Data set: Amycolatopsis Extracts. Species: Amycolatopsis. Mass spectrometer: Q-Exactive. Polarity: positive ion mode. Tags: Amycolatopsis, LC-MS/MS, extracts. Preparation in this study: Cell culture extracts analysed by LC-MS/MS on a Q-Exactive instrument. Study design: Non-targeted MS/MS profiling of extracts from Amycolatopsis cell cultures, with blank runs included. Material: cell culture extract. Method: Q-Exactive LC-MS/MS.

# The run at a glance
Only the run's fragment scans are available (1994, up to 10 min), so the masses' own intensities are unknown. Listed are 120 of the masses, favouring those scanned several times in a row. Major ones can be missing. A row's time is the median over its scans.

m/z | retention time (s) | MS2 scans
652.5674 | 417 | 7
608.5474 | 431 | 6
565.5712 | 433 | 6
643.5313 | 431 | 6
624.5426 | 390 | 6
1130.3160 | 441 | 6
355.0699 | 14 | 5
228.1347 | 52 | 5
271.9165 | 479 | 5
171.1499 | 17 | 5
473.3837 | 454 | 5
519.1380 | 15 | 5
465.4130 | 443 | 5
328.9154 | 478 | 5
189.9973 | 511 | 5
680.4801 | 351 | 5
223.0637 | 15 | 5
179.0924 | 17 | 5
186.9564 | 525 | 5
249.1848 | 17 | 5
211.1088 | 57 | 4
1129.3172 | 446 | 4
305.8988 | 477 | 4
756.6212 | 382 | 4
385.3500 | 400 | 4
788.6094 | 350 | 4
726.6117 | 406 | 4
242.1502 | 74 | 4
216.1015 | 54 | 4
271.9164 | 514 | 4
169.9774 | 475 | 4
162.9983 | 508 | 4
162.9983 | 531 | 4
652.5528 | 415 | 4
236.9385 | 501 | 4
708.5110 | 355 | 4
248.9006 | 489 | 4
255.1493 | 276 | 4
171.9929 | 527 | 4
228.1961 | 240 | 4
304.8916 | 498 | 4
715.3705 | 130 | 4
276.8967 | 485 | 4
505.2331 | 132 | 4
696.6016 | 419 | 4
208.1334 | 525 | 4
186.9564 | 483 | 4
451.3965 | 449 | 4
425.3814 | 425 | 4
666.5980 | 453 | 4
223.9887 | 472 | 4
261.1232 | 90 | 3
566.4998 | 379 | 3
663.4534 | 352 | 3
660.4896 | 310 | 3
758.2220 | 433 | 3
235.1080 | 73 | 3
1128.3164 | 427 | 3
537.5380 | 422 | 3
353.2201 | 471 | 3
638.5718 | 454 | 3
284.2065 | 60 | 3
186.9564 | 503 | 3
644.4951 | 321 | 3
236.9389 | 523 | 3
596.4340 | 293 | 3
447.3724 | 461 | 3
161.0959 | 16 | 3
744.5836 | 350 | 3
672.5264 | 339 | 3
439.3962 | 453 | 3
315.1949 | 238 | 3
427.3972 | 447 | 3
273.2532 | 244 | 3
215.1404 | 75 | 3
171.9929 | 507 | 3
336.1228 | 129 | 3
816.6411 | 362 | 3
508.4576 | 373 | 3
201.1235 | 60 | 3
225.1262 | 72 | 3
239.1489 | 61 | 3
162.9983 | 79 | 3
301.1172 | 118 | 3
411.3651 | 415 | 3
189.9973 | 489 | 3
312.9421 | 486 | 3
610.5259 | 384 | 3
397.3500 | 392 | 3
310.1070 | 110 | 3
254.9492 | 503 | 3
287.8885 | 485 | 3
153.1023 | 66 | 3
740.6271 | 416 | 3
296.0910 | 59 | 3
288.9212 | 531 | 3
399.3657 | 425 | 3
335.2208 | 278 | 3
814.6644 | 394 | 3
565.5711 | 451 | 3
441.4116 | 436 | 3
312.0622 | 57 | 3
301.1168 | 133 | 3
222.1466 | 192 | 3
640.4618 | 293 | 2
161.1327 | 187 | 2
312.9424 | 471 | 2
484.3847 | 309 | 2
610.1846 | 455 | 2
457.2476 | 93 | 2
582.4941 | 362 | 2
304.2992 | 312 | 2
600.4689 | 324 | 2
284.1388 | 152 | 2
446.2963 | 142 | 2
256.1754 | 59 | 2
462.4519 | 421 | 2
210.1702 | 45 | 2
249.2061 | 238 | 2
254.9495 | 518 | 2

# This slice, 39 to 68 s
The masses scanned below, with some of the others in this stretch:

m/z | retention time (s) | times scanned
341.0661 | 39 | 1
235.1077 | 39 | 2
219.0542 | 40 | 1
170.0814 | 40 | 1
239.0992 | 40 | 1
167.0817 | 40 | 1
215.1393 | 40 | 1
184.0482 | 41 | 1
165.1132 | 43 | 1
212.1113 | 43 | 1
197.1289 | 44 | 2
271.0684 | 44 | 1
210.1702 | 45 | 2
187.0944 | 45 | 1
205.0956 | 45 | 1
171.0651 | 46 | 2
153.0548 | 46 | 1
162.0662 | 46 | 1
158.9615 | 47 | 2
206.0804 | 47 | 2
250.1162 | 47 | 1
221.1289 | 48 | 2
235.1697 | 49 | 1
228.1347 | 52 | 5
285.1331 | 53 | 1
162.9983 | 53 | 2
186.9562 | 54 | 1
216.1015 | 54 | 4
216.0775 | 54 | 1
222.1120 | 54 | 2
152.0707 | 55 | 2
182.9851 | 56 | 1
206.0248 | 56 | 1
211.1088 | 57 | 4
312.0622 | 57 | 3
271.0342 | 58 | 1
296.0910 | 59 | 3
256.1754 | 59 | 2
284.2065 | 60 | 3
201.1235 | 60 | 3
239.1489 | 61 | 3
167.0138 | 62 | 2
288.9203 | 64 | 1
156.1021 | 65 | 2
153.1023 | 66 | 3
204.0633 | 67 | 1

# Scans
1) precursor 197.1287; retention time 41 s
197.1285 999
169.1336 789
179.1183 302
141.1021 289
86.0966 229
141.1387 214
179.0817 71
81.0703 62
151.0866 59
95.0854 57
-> Ion formula probably C10H17N2O2+. (p = 0.77).
Peak formulas, by exact mass: 197.1285 precursor | 179.1183 C10H15N2O+ (loss of H2O) | 169.1336 C9H17N2O+ (loss of CO) | 151.0866 C8H11N2O+ (loss of C2H6O) | 141.1387 C8H17N2+ (loss of C2O2) | 141.1021 C7H13N2O+ (loss of C3H4O) | 95.0854 C7H11+ | 86.0966 C5H12N+ | 81.0703 C6H9+

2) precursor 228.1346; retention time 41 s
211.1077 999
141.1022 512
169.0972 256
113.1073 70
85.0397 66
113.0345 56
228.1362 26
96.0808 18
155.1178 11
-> Likely formula C10H17N3O3 ([M+H]+, ion C10H18N3O3+). (p = 0.90). Class: Carboxylic acids and derivatives.
Peak formulas, by exact mass: 228.1362 precursor | 211.1077 C10H15N2O3+ (loss of NH3) | 169.0972 C8H13N2O2+ (loss of C2H5NO) | 141.1022 C7H13N2O+ (loss of C3H5NO2) | 113.1073 C6H13N2+ | 113.0345 C4H5N2O2+ | 85.0397 C3H5N2O+
Ranked candidates for C10H17N3O3 [M+H]+: 39% Cordycedipeptide A, CCC(C)C1NC(=O)C(CC(N)=O)NC1=O | 20% CC(C)CC1NC(=O)C(CC(N)=O)NC1=O | 41% none of these

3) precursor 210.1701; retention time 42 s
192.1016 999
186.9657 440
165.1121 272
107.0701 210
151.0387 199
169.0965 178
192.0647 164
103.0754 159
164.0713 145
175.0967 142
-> Mass differences fit C2H7N to 165.1121. By mass alone: 107.0701 C4H11O3+. No formula scored well. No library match.

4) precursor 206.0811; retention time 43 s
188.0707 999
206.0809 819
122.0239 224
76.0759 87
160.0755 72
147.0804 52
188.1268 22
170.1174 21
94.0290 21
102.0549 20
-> Likely formula C11H11NO3 ([M+H]+, ion C11H12NO3+). (p = 0.91).
Peak formulas, by exact mass: 206.0809 precursor | 188.0707 C11H10NO2+ (loss of H2O) | 160.0755 C10H10NO+ (loss of CH2O2) | 147.0804 C10H11O+ (loss of CHNO2) | 122.0239 C6H4NO2+ (loss of C5H8O)
Ranked candidates for C11H11NO3 [M+H]+: 14% C#CCCC(=O)Nc1c(O)cccc1O (in silico) | 5% 3-[(4-hydroxyanilino)methylidene]oxolan-2-one, O=C1OCCC1=CNc1ccc(O)cc1 | 81% none of these

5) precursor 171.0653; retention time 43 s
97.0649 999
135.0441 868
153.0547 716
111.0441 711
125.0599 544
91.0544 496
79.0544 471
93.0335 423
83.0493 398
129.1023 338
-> C8H11O4+ fits the precursor's mass; [M+H]+ of C8H10O4. Structure not assigned.
Peak formulas, by exact mass: 153.0547 C8H9O3+ (loss of H2O) | 135.0441 C8H7O2+ (loss of 2 H2O) | 125.0599 C7H9O2+ (loss of CH2O2) | 111.0441 C6H7O2+ (loss of C2H4O2) | 97.0649 C6H9O+ (loss of C2H2O3) | 93.0335 C6H5O+ (loss of C2H6O3) | 91.0544 C7H7+ (loss of CH4O4) | 83.0493 C5H7O+ (loss of C3H4O3) | 79.0544 C6H7+ (loss of C2H4O4)

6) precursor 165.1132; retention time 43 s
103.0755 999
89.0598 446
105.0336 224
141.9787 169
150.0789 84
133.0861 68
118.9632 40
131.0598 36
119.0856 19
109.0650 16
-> [M+H]+ of C7H16O4, probably Triethylene glycol monomethyl ether, COCCOCCOCCO. (p = 0.71). Class: Organooxygen compounds.
Peak formulas, by exact mass: 133.0861 C6H13O3+ (loss of CH4O) | 103.0755 C5H11O2+ (loss of C2H6O2) | 89.0598 C4H9O2+ (loss of C3H8O2)
Ranked candidates for C7H16O4 [M+H]+: 71% Triethylene glycol monomethyl ether, COCCOCCOCCO | 4% 1-[1-(1-methoxyethoxy)ethoxy]ethanol, COC(C)OC(C)OC(C)O | 25% none of these

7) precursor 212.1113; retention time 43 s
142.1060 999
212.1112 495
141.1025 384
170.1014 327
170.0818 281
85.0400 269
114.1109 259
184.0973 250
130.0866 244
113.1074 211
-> The ion is C10H15N2O3+. The selected precursor is its M+1 isotope peak.

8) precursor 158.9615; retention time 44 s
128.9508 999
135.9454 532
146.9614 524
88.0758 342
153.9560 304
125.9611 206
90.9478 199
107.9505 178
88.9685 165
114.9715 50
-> Reads as salt cluster ion. (p = 0.80)

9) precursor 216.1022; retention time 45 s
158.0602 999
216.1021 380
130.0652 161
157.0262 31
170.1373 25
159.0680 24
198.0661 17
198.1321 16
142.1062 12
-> Likely formula C13H13NO2 ([M+H]+, ion C13H14NO2+). (p = 0.98).
Peak formulas, by exact mass: 216.1021 precursor | 158.0602 C10H8NO+ (loss of C3H6O) | 130.0652 C9H8N+ (loss of C4H6O2)

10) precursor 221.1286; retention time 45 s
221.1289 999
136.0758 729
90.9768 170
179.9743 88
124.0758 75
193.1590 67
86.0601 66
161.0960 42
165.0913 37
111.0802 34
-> Likely formula C12H16N2O2 ([M+H]+, ion C12H17N2O2+). (p = 0.83).
Peak formulas, by exact mass: 221.1289 precursor | 165.0913 C10H13O2+ (loss of C2H4N2) | 161.0960 C11H13O+ (loss of CH4N2O) | 136.0758 C8H10NO+ (loss of C4H7NO) | 124.0758 C7H10NO+ (loss of C5H7NO) | 111.0802 C7H11O+ | 86.0601 C4H8NO+

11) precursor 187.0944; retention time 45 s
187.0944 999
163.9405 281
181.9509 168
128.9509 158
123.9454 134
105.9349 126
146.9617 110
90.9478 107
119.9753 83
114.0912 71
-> Comes out with scan 6, and the two masses fit one molecule, C7H16O4, as [M+H]+ there and [M+Na]+ here. The ion is then C7H16NaO4+.

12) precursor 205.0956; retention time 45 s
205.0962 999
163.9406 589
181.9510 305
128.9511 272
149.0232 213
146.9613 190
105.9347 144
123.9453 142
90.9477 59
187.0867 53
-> Ion formula probably C9H14N2NaO2+. Another ion of the same compound would help confirm this. Some main peaks are unassigned, so the spectrum may be mixed.

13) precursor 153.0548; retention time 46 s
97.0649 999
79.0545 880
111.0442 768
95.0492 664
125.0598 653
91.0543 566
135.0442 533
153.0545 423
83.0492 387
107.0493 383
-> Comes out with scan 5, and the two masses fit one molecule, C8H10O4, as [M+H]+ there and [M+H-H2O]+ here. That would make the ion C8H9O3+.
Peak formulas, by exact mass: 153.0545 precursor | 135.0442 C8H7O2+ (loss of H2O) | 125.0598 C7H9O2+ (loss of CO) | 111.0442 C6H7O2+ (loss of C2H2O) | 107.0493 C7H7O+ (loss of CH2O2) | 97.0649 C6H9O+ (loss of C2O2) | 95.0492 C6H7O+ (loss of C2H2O2) | 91.0543 C7H7+ (loss of CH2O3) | 83.0492 C5H7O+ (loss of C3H2O2) | 79.0545 C6H7+ (loss of C2H2O3)

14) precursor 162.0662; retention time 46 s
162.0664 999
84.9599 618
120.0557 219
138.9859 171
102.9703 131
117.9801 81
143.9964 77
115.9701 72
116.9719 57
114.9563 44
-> Ion formula probably C8H8N3O+. This spectrum alone may not be enough to confirm it.

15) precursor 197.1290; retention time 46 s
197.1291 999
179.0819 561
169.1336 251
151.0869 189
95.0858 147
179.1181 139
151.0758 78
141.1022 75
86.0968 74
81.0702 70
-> Ion formula probably C10H17N2O2+. (p = 0.77).
Peak formulas, by exact mass: 197.1291 precursor | 179.1181 C10H15N2O+ (loss of H2O) | 169.1336 C9H17N2O+ (loss of CO) | 151.0869 C8H11N2O+ (loss of C2H6O) | 151.0758 C9H11O2+ (loss of CH6N2) | 141.1022 C7H13N2O+ (loss of C3H4O) | 95.0858 C7H11+ | 86.0968 C5H12N+ | 81.0702 C6H9+

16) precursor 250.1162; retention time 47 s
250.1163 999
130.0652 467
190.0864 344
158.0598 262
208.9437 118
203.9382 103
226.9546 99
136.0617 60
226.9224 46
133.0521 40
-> Elutes with scan 2, and the two masses fit one molecule, C10H17N3O3, as [M+H]+ there and [M+Na]+ here. So this ion is probably C10H17N3NaO3+.
Peak formulas, by exact mass: 250.1163 precursor | 158.0598 C10H8NO+ | 130.0652 C9H8N+

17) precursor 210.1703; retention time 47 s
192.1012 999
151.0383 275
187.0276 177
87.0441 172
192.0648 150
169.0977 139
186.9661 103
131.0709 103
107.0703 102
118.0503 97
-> By mass alone: 107.0703 C4H11O3+. No formula scored well. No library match.

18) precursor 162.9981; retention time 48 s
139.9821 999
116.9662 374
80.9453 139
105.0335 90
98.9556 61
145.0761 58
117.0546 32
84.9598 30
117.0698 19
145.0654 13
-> Reads as inorganic or metal-containing ion. (p = 0.80)

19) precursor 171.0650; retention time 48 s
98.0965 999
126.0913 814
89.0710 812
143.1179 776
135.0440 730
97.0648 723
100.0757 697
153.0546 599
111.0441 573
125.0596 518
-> Likely formula C8H10O4 ([M+H]+, ion C8H11O4+). (p = 0.78).
Peak formulas, by exact mass: 153.0546 C8H9O3+ (loss of H2O) | 135.0440 C8H7O2+ (loss of 2 H2O) | 125.0596 C7H9O2+ (loss of CH2O2) | 111.0441 C6H7O2+ (loss of C2H4O2) | 97.0648 C6H9O+ (loss of C2H2O3)
Ranked candidates for C8H10O4 [M+H]+: 25% 3,4-dihydroxyphenylglycol, OCC(O)c1ccc(O)c(O)c1 | 75% none of these

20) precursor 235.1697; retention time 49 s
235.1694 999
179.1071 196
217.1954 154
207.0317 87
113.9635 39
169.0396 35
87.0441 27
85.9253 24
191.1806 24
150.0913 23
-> Ion formula probably C15H23O2+.

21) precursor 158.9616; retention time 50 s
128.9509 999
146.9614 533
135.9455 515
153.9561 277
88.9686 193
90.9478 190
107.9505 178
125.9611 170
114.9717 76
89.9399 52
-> Reads as salt cluster ion. (p = 0.80)

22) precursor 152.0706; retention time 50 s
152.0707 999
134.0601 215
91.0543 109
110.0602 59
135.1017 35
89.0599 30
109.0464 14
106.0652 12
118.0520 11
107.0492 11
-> [M+H]+ of C8H9NO2, probably Acetaminophen, CC(=O)Nc1ccc(O)cc1. A better scan would help confirm this. (p = 0.78).
Peak formulas, by exact mass: 152.0707 precursor | 134.0601 C8H8NO+ (loss of H2O) | 110.0602 C6H8NO+ (loss of C2H2O) | 107.0492 C7H7O+ (loss of CH3NO) | 106.0652 C7H8N+ (loss of CH2O2) | 91.0543 C7H7+ (loss of CH3NO2)
Ranked candidates for C8H9NO2 [M+H]+: 78% Acetaminophen, CC(=O)Nc1ccc(O)cc1 | 22% none of these

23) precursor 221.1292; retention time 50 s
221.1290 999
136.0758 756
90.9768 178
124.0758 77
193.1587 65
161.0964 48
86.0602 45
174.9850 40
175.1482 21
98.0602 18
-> Likely formula C12H16N2O2 ([M+H]+, ion C12H17N2O2+). (p = 0.84).
Peak formulas, by exact mass: 221.1290 precursor | 161.0964 C11H13O+ (loss of CH4N2O) | 136.0758 C8H10NO+ (loss of C4H7NO) | 124.0758 C7H10NO+ (loss of C5H7NO) | 86.0602 C4H8NO+

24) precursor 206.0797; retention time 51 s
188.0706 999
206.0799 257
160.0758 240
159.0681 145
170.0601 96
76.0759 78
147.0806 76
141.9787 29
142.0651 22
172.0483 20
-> Likely formula C11H11NO3 ([M+H]+, ion C11H12NO3+). (p = 0.83).
Peak formulas, by exact mass: 206.0799 precursor | 188.0706 C11H10NO2+ (loss of H2O) | 170.0601 C11H8NO+ (loss of 2 H2O) | 160.0758 C10H10NO+ (loss of CH2O2) | 159.0681 C10H9NO+• | 147.0806 C10H11O+ (loss of CHNO2)
Ranked candidates for C11H11NO3 [M+H]+: 21% Indolelactic acid, O=C(O)C(O)Cc1c[nH]c2ccccc12 | 79% none of these

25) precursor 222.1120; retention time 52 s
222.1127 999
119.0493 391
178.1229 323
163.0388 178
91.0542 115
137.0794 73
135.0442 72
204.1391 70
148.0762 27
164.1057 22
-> Likely formula C12H15NO3 ([M+H]+, ion C12H16NO3+). (p = 0.82).
Peak formulas, by exact mass: 222.1127 precursor | 178.1229 C11H16NO+ (loss of CO2) | 163.0388 C9H7O3+ (loss of C3H9N) | 148.0762 C9H10NO+ (loss of C3H6O2) | 135.0442 C8H7O2+ (loss of C4H9NO) | 119.0493 C8H7O+ | 91.0542 C7H7+

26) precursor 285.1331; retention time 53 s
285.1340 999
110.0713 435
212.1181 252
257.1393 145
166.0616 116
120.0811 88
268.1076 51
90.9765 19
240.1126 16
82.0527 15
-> [M+H]+ of C15H16N4O2; probably CYCLO(-HIS-PHE), O=C1NC(Cc2cnc[nH]2)C(=O)NC1Cc1ccccc1 or a near isomer. (p = 0.71). Class: Carboxylic acids and derivatives.
Peak formulas, by exact mass: 285.1340 precursor | 268.1076 C15H14N3O2+ (loss of NH3) | 257.1393 C14H17N4O+ (loss of CO) | 212.1181 C13H14N3+ (loss of C2H3NO2) | 166.0616 C7H8N3O2+ | 120.0811 C8H10N+ | 110.0713 C5H8N3+

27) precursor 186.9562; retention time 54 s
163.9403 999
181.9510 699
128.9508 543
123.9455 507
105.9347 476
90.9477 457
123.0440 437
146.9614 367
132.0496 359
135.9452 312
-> Reads as inorganic or metal-containing ion. (p = 0.80)

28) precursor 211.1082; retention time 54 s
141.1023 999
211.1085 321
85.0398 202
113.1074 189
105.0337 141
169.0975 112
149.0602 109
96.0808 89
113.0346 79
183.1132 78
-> This mass peaks at the same time as that of scan 2, and the two masses fit one molecule, C10H17N3O3, as [M+H]+ there and [M+H-NH3]+ here. That would make the ion C10H15N2O3+.
Peak formulas, by exact mass: 211.1085 precursor | 183.1132 C9H15N2O2+ (loss of CO) | 169.0975 C8H13N2O2+ (loss of C2H2O) | 149.0602 C9H9O2+ (loss of CH6N2O) | 141.1023 C7H13N2O+ (loss of C3H2O2) | 113.1074 C6H13N2+ (loss of C4H2O3) | 113.0346 C4H5N2O2+ (loss of C6H10O) | 105.0337 C7H5O+ | 96.0808 C6H10N+ | 85.0398 C3H5N2O+
Ranked candidates for C10H16N2O4 [M+H-H2O]+: 29% CC(C)CC1NC(=O)C(CC(=O)O)NC1=O | 71% none of these

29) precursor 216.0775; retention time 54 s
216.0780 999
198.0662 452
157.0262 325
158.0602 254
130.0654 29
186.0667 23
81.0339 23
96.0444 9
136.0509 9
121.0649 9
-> Ion formula probably C11H10N3O2+. This spectrum alone may not be enough to confirm it. (p = 0.75).
Peak formulas, by exact mass: 216.0780 precursor | 198.0662 C11H8N3O+ (loss of H2O) | 186.0667 C10H8N3O+ (loss of CH2O) | 158.0602 C10H8NO+ (loss of CH2N2O) | 130.0654 C9H8N+ (loss of C2H2N2O2) | 81.0339 C5H5O+
Ranked candidates for C11H9N3O2 [M+H]+: 10% Pirquinozol, O=c1[nH]c2ccccc2c2cc(CO)nn12 | 3% O=C(Nc1ccccc1O)c1cccnn1 (in silico) | 87% none of these

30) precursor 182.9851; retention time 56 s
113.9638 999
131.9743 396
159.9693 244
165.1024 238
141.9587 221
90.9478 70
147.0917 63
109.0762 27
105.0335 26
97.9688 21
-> Reads as inorganic or metal-containing ion. (p = 0.80)

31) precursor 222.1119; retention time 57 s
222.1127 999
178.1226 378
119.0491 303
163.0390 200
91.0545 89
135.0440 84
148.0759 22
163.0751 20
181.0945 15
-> The ion is C12H16NO3+. (p = 1.00).
Peak formulas, by exact mass: 222.1127 precursor | 178.1226 C11H16NO+ (loss of CO2) | 163.0751 C10H11O2+ (loss of C2H5NO) | 163.0390 C9H7O3+ (loss of C3H9N) | 148.0759 C9H10NO+ (loss of C3H6O2) | 135.0440 C8H7O2+ (loss of C4H9NO) | 119.0491 C8H7O+ | 91.0545 C7H7+

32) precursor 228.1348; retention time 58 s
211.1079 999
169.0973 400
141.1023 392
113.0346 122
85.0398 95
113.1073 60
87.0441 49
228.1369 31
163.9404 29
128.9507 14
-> Likely formula C10H17N3O3 ([M+H]+, ion C10H18N3O3+). (p = 0.89). Class: Carboxylic acids and derivatives.
Peak formulas, by exact mass: 228.1369 precursor | 211.1079 C10H15N2O3+ (loss of NH3) | 169.0973 C8H13N2O2+ (loss of C2H5NO) | 141.1023 C7H13N2O+ (loss of C3H5NO2) | 113.1073 C6H13N2+ | 113.0346 C4H5N2O2+ | 87.0441 C4H7O2+ | 85.0398 C3H5N2O+
Ranked candidates for C10H17N3O3 [M+H]+: 39% Cordycedipeptide A, CCC(C)C1NC(=O)C(CC(N)=O)NC1=O | 20% CC(C)CC1NC(=O)C(CC(N)=O)NC1=O | 41% none of these

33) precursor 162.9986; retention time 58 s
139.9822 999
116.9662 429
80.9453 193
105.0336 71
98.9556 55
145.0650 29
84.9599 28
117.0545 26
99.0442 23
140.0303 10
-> Reads as inorganic or metal-containing ion. (p = 0.80)

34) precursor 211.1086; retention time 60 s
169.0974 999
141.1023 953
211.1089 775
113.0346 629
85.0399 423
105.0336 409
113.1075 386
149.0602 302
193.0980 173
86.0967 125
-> This mass peaks at the same time as that of scan 2, and the two masses fit one molecule, C10H17N3O3, as [M+H]+ there and [M+H-NH3]+ here. So this ion is probably C10H15N2O3+.
Peak formulas, by exact mass: 211.1089 precursor | 193.0980 C10H13N2O2+ (loss of H2O) | 169.0974 C8H13N2O2+ (loss of C2H2O) | 149.0602 C9H9O2+ (loss of CH6N2O) | 141.1023 C7H13N2O+ (loss of C3H2O2) | 113.1075 C6H13N2+ (loss of C4H2O3) | 113.0346 C4H5N2O2+ (loss of C6H10O) | 105.0336 C7H5O+ | 86.0967 C5H12N+ | 85.0399 C3H5N2O+
Ranked candidates for C10H16N2O4 [M+H-H2O]+: 29% CC(C)CC1NC(=O)C(CC(=O)O)NC1=O | 71% none of these

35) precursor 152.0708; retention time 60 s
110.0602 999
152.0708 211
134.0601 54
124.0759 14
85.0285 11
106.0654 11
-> The ion is C8H10NO2+. (p = 1.00).
Peak formulas, by exact mass: 152.0708 precursor | 134.0601 C8H8NO+ (loss of H2O) | 110.0602 C6H8NO+ (loss of C2H2O)

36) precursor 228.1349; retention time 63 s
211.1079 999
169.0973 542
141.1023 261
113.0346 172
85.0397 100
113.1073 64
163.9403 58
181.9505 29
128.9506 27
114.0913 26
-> Likely formula C10H17N3O3 ([M+H]+, ion C10H18N3O3+). (p = 0.88). Class: Carboxylic acids and derivatives.
Peak formulas, by exact mass: 211.1079 C10H15N2O3+ (loss of NH3) | 169.0973 C8H13N2O2+ (loss of C2H5NO) | 141.1023 C7H13N2O+ (loss of C3H5NO2) | 113.1073 C6H13N2+ | 113.0346 C4H5N2O2+ | 85.0397 C3H5N2O+
Ranked candidates for C10H17N3O3 [M+H]+: 39% Cordycedipeptide A, CCC(C)C1NC(=O)C(CC(N)=O)NC1=O | 20% CC(C)CC1NC(=O)C(CC(N)=O)NC1=O | 41% none of these

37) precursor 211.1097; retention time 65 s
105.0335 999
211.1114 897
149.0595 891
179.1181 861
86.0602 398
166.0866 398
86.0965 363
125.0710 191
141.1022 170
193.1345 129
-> This mass peaks at the same time as that of scan 2, and the two masses fit one molecule, C10H17N3O3, as [M+H]+ there and [M+H-NH3]+ here. Without that clue: By mass alone: 86.0965 C5H12N+, 86.0602 C4H8NO+. Possible markers: 86.0965 (leucine or isoleucine immonium). No formula scored well. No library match.

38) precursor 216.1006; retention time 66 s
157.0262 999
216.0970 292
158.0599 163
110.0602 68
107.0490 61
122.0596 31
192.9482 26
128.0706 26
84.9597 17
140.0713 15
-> Ion formula probably C13H14NO2+. This spectrum alone may not be enough to confirm it. Some main peaks are unassigned, so the spectrum may be mixed.

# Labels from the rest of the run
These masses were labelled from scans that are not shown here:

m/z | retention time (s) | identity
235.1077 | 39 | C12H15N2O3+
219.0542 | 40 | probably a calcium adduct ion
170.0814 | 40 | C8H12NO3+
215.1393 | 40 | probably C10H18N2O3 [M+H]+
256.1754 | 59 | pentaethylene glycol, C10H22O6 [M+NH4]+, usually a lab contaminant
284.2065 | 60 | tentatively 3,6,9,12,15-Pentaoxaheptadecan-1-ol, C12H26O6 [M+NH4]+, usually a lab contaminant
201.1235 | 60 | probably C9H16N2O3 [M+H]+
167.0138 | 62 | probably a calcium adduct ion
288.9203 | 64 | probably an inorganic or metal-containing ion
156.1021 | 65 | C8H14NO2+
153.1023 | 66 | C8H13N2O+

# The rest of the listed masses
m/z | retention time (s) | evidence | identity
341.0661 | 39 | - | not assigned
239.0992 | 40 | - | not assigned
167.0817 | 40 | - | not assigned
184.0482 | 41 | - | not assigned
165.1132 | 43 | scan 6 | likely Triethylene glycol monomethyl ether, C7H16O4 [M+H]+, usually a lab contaminant
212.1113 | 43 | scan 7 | perhaps an isotope peak of C10H15N2O3+
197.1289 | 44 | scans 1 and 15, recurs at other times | tentatively C10H17N2O2+ (perhaps background, or a peak's tail)
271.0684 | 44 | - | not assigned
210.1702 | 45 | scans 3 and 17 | not assigned
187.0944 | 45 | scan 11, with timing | probably [M+Na]+ of the molecule that gives 165.1132 (likely Triethylene glycol monomethyl ether), usually a lab contaminant
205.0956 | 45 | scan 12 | tentatively C9H14N2NaO2+ (the spectrum may be mixed)
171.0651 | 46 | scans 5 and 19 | probably C8H10O4 [M+H]+
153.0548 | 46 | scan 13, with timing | probably [M+H-H2O]+ of the molecule that gives 171.0651 (C8H10O4)
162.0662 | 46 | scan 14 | tentatively C8H8N3O+
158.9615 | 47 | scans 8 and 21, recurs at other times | probably a salt cluster ion (perhaps background, or a peak's tail)
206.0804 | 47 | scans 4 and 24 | probably C11H11NO3 [M+H]+
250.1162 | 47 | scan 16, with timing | probably [M+Na]+ of the molecule that gives 228.1347 (C10H17N3O3)
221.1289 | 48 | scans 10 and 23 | probably C12H16N2O2 [M+H]+
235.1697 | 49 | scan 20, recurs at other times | tentatively C15H23O2+ (perhaps background, or a peak's tail)
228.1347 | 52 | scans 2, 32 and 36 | probably C10H17N3O3 [M+H]+
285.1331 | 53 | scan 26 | likely CYCLO(-HIS-PHE) or an isomer, C15H16N4O2 [M+H]+
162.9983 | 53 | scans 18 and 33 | probably an inorganic or metal-containing ion
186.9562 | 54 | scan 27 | probably an inorganic or metal-containing ion
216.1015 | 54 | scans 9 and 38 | probably C13H13NO2 [M+H]+
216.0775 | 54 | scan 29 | tentatively C11H10N3O2+
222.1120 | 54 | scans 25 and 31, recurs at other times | probably C12H15NO3 [M+H]+ (perhaps background, or a peak's tail)
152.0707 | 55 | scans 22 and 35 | likely Acetaminophen, C8H9NO2 [M+H]+
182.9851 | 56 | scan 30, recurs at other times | probably an inorganic or metal-containing ion (perhaps background, or a peak's tail)
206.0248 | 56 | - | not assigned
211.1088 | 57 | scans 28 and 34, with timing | probably [M+H-NH3]+ of the molecule that gives 228.1347 (C10H17N3O3)
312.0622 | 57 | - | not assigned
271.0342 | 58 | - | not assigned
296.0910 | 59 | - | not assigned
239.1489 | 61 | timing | probably [M+H]+ of the molecule that gives 256.1754 (pentaethylene glycol), usually a lab contaminant
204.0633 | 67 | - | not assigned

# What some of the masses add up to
- At 43 s, 2 masses probably come from one molecule, likely Triethylene glycol monomethyl ether (C7H16O4), usually a lab contaminant: 165.1132 [M+H]+ and 187.0944 [M+Na]+.
- At 46 s, 2 masses probably come from one molecule, C8H10O4: 171.0651 [M+H]+ and 153.0548 [M+H-H2O]+.
- At 52 s, 3 masses probably come from one molecule, C10H17N3O3: 228.1347 [M+H]+, 250.1162 [M+Na]+ and 211.1088 [M+H-NH3]+.
- At 59 s, 2 masses probably come from one molecule, pentaethylene glycol (C10H22O6), usually a lab contaminant: 256.1754 [M+NH4]+ and 239.1489 [M+H]+.